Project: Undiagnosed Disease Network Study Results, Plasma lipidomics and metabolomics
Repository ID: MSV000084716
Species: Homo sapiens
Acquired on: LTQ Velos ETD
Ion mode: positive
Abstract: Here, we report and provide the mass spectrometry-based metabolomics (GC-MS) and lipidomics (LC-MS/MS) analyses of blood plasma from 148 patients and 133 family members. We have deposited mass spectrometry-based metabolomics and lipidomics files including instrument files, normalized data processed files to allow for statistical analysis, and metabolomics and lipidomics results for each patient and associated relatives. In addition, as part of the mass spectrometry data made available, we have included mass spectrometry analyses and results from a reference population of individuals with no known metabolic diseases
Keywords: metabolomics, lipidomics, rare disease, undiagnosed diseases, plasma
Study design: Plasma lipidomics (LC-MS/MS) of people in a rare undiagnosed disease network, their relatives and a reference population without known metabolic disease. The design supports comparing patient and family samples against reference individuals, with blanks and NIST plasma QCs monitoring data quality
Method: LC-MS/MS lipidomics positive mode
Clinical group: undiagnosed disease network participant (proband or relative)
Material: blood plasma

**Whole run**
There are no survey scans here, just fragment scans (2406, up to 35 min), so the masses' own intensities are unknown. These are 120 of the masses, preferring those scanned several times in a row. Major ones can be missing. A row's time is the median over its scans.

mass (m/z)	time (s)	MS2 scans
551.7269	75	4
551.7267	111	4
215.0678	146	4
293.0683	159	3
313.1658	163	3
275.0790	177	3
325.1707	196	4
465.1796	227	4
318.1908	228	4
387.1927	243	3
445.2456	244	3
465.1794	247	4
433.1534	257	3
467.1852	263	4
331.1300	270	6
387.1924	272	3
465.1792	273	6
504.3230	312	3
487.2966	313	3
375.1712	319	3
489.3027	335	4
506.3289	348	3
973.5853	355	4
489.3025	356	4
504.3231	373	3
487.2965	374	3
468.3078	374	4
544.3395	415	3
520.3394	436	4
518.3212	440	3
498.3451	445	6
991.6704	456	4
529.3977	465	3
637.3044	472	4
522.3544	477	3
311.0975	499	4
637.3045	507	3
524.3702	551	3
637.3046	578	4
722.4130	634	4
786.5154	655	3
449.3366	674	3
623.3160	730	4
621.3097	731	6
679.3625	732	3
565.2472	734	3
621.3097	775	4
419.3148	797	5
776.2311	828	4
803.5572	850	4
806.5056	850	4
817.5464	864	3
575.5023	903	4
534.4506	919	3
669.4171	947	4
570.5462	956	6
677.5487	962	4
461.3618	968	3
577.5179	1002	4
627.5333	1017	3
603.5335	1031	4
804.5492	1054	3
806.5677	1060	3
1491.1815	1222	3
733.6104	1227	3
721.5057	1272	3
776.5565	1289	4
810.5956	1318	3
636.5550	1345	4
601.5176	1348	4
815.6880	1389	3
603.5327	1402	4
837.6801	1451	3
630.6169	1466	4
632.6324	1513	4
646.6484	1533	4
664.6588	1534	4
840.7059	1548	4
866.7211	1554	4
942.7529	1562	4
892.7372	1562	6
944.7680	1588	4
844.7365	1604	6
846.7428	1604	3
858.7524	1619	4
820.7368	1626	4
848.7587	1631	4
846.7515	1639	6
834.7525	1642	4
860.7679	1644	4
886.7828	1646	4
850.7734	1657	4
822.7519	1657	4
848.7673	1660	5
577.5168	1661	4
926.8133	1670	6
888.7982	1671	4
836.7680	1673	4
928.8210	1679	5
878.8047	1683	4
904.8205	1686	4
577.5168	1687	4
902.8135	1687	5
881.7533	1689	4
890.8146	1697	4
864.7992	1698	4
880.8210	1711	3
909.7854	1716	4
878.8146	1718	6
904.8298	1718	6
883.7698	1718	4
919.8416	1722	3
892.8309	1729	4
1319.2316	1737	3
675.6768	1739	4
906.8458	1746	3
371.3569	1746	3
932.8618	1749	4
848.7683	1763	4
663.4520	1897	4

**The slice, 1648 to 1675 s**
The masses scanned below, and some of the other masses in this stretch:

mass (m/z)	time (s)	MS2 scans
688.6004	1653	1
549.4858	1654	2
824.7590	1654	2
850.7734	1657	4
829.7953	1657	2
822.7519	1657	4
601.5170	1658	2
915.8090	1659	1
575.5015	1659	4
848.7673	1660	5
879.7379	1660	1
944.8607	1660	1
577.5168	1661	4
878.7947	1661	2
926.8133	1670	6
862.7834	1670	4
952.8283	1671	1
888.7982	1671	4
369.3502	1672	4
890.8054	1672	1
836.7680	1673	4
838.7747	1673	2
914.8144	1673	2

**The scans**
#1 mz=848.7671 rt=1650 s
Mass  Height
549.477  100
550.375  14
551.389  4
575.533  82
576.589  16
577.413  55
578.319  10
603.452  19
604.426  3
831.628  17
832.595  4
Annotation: Best ion formula, uncertain: C53H102NO6+. Some main peaks are unassigned, so the spectrum may be mixed.

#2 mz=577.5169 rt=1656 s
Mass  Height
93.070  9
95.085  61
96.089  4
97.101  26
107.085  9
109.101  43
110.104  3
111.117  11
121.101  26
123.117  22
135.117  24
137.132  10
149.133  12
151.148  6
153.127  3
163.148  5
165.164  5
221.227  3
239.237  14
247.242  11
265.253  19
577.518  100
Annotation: Composition C37H69O4+; not identified further.
Annotated peaks: 577.518 C37H69O4+ precursor; 265.253 C18H33O+; 247.242 C18H31+; 239.237 C16H31O+; 221.227 C16H29+; 165.164 C12H21+; 163.148 C12H19+; 153.127 C10H17O+; 151.148 C11H19+; 149.133 C11H17+; 137.132 C10H17+; 135.117 C10H15+; 123.117 C9H15+; 121.101 C9H13+; 111.117 C8H15+; 109.101 C8H13+; 107.085 C8H11+; 97.101 C7H13+; 95.085 C7H11+; 93.070 C7H9+

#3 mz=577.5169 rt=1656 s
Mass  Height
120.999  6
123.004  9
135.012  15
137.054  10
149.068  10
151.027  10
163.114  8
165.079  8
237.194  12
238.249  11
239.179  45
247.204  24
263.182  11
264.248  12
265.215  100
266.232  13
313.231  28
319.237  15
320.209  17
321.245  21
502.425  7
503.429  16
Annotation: Best ion formula, uncertain: C37H69O4+.

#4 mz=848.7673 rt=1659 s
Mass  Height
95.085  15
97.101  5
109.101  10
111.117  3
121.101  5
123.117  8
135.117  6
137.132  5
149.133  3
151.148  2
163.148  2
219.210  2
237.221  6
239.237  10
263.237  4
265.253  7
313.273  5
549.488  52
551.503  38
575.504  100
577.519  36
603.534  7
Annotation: Lipid: TG 50:2 (C53H98O6, [M+NH4]+).
Annotated peaks: 603.534 C39H71O4+; 577.519 C37H69O4+; 575.504 C37H67O4+; 551.503 C35H67O4+; 549.488 C35H65O4+; 313.273 C19H37O3+; 265.253 C18H33O+; 263.237 C18H31O+; 239.237 C16H31O+; 237.221 C16H29O+; 137.132 C10H17+; 135.117 C10H15+; 123.117 C9H15+; 121.101 C9H13+; 109.101 C8H13+; 97.101 C7H13+; 95.085 C7H11+

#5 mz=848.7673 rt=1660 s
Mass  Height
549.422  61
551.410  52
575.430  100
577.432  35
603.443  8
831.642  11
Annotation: Composition C53H102NO6+; not identified further. A better scan would help confirm this. Some main peaks are unassigned, so the spectrum may be mixed.

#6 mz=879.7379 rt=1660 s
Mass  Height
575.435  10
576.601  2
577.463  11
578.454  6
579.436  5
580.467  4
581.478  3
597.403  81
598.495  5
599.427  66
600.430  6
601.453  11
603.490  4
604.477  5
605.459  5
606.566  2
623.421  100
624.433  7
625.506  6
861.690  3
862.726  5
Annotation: Composition C55H100NaO6+; not identified further. A better scan would help confirm this.

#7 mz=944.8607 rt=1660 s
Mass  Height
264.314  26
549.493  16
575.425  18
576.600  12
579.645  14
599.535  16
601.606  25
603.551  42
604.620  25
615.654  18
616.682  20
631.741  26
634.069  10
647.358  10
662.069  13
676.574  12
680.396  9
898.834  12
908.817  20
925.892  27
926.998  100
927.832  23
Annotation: Best ion formula, uncertain: C60H114NO6+.

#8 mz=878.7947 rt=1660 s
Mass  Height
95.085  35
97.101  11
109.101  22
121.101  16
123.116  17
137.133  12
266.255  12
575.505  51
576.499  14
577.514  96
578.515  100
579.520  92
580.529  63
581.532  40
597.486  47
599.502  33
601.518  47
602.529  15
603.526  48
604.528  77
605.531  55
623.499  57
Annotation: Fragments with one fitting formula: 137.133 C10H17+, 123.116 C9H15+, 121.101 C9H13+, 109.101 C8H13+, 97.101 C7H13+, 95.085 C7H11+. No confident formula. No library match.

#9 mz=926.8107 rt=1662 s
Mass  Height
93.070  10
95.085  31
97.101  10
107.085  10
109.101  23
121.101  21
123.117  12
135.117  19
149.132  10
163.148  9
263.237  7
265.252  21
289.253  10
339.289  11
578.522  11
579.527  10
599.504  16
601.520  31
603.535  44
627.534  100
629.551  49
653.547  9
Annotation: triacylglycerol; TG 56:5; C59H104O6; [M+NH4]+.
Annotated peaks: 653.547 C43H73O4+; 629.551 C41H73O4+; 627.534 C41H71O4+; 603.535 C39H71O4+; 601.520 C39H69O4+; 599.504 C39H67O4+; 339.289 C21H39O3+; 289.253 C20H33O+; 265.252 C18H33O+; 263.237 C18H31O+; 163.148 C12H19+; 149.132 C11H17+; 135.117 C10H15+; 123.117 C9H15+; 121.101 C9H13+; 109.101 C8H13+; 107.085 C8H11+; 97.101 C7H13+; 95.085 C7H11+; 93.070 C7H9+

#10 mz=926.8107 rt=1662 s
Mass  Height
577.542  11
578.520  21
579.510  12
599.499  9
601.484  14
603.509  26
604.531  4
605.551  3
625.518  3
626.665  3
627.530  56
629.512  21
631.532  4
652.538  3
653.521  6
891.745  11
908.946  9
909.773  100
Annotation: [M+NH4]+ of TG 56:5, C59H104O6 (rule-based lipid annotation).
Annotated peaks: 629.512 C40H69O5+; 601.484 C38H65O5+

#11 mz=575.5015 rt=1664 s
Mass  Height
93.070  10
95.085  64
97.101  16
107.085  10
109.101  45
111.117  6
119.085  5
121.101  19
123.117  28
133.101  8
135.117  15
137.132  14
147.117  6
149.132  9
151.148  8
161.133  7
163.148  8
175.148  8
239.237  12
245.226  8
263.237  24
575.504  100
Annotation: Composition C37H67O4+; not identified further. Class: Glycerolipids.
Annotated peaks: 575.504 C37H67O4+ precursor; 263.237 C18H31O+; 245.226 C18H29+; 239.237 C16H31O+; 175.148 C13H19+; 163.148 C12H19+; 161.133 C12H17+; 151.148 C11H19+; 149.132 C11H17+; 147.117 C11H15+; 137.132 C10H17+; 135.117 C10H15+; 133.101 C10H13+; 123.117 C9H15+; 121.101 C9H13+; 119.085 C9H11+; 111.117 C8H15+; 109.101 C8H13+; 107.085 C8H11+; 97.101 C7H13+; 95.085 C7H11+; 93.070 C7H9+

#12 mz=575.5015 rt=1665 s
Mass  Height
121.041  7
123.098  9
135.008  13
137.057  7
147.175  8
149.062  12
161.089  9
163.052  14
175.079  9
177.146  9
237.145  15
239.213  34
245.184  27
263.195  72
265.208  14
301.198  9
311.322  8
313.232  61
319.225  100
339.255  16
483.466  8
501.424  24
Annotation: Best ion formula, uncertain: C37H67O4+. Some main peaks are unassigned, so the spectrum may be mixed.

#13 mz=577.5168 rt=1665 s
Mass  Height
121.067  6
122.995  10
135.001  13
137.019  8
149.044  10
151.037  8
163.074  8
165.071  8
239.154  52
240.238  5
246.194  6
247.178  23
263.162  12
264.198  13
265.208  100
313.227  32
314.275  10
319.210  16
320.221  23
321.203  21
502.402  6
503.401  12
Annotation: Composition C37H69O4+; not identified further. A better scan would help confirm this. Some main peaks are unassigned, so the spectrum may be mixed.

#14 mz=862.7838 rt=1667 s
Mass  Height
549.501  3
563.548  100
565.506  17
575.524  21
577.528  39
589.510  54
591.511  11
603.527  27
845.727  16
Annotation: Composition C54H104NO6+; not identified further.

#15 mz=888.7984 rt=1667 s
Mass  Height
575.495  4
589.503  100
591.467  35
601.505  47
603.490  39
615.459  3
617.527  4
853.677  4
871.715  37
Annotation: Composition C56H106NO6+; not identified further. A better scan would help confirm this.

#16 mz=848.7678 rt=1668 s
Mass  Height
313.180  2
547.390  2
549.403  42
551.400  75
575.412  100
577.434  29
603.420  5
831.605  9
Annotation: Best ion formula, uncertain: C53H102NO6+. Some main peaks are unassigned, so the spectrum may be mixed.

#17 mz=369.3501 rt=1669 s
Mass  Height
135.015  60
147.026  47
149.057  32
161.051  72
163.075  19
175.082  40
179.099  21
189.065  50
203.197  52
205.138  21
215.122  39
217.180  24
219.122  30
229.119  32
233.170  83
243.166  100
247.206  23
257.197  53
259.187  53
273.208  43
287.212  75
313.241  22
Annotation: Composition C27H45+; not identified further. A better scan would help confirm this. Some main peaks are unassigned, so the spectrum may be mixed.

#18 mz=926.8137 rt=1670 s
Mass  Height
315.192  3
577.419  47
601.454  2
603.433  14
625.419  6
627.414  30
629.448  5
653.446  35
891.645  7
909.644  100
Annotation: Composition C59H108NO6+; not identified further. A better scan would help confirm this. Some main peaks are unassigned, so the spectrum may be mixed.

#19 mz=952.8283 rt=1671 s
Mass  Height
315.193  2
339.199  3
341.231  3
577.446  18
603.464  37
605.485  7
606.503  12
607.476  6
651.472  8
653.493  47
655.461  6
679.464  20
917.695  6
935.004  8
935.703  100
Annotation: Composition C61H110NO6+; not identified further. A better scan would help confirm this. Some main peaks are unassigned, so the spectrum may be mixed.

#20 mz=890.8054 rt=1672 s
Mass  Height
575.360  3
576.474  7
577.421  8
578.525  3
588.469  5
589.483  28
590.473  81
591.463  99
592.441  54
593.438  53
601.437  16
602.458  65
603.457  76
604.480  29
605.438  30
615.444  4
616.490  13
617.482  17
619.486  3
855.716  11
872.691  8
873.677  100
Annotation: Composition C56H106NO6+; not identified further. The selected precursor is its M+2 isotope peak.

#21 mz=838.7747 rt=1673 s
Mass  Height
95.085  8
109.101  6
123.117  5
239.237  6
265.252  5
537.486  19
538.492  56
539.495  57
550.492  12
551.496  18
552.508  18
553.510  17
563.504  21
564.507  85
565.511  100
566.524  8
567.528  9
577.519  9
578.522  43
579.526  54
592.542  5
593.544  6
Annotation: Best ion formula, uncertain: C52H102NO6+. The selected precursor is its M+2 isotope peak.

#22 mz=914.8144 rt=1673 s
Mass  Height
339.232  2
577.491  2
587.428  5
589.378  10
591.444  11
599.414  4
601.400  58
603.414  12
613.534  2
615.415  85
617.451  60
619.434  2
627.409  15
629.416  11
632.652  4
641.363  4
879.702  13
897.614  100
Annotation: Best ion formula, uncertain: C58H108NO6+. Some main peaks are unassigned, so the spectrum may be mixed.

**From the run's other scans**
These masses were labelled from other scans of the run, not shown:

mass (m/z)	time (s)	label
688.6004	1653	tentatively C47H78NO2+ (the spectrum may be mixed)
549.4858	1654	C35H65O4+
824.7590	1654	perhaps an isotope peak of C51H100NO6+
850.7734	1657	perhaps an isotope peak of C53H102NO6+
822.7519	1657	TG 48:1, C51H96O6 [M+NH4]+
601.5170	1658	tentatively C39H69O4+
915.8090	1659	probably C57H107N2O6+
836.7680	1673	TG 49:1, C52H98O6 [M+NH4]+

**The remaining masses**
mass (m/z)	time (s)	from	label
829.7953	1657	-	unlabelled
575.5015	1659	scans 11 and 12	C37H67O4+
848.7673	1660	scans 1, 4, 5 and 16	TG 50:2, C53H98O6 [M+NH4]+
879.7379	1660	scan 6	probably C55H100NaO6+
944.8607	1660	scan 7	tentatively C60H114NO6+
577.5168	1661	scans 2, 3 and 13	C37H69O4+
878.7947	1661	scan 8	unlabelled
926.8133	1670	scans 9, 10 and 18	TG 56:5, C59H104O6 [M+NH4]+
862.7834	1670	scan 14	probably C54H104NO6+
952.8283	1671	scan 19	probably C61H110NO6+ (the spectrum may be mixed)
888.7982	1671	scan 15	probably C56H106NO6+
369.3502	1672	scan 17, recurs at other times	probably C27H45+ (the spectrum may be mixed) (perhaps background, or a peak's tail)
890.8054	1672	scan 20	perhaps an isotope peak of C56H106NO6+
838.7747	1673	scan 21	perhaps an isotope peak of C52H102NO6+
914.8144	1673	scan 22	tentatively C58H108NO6+ (the spectrum may be mixed)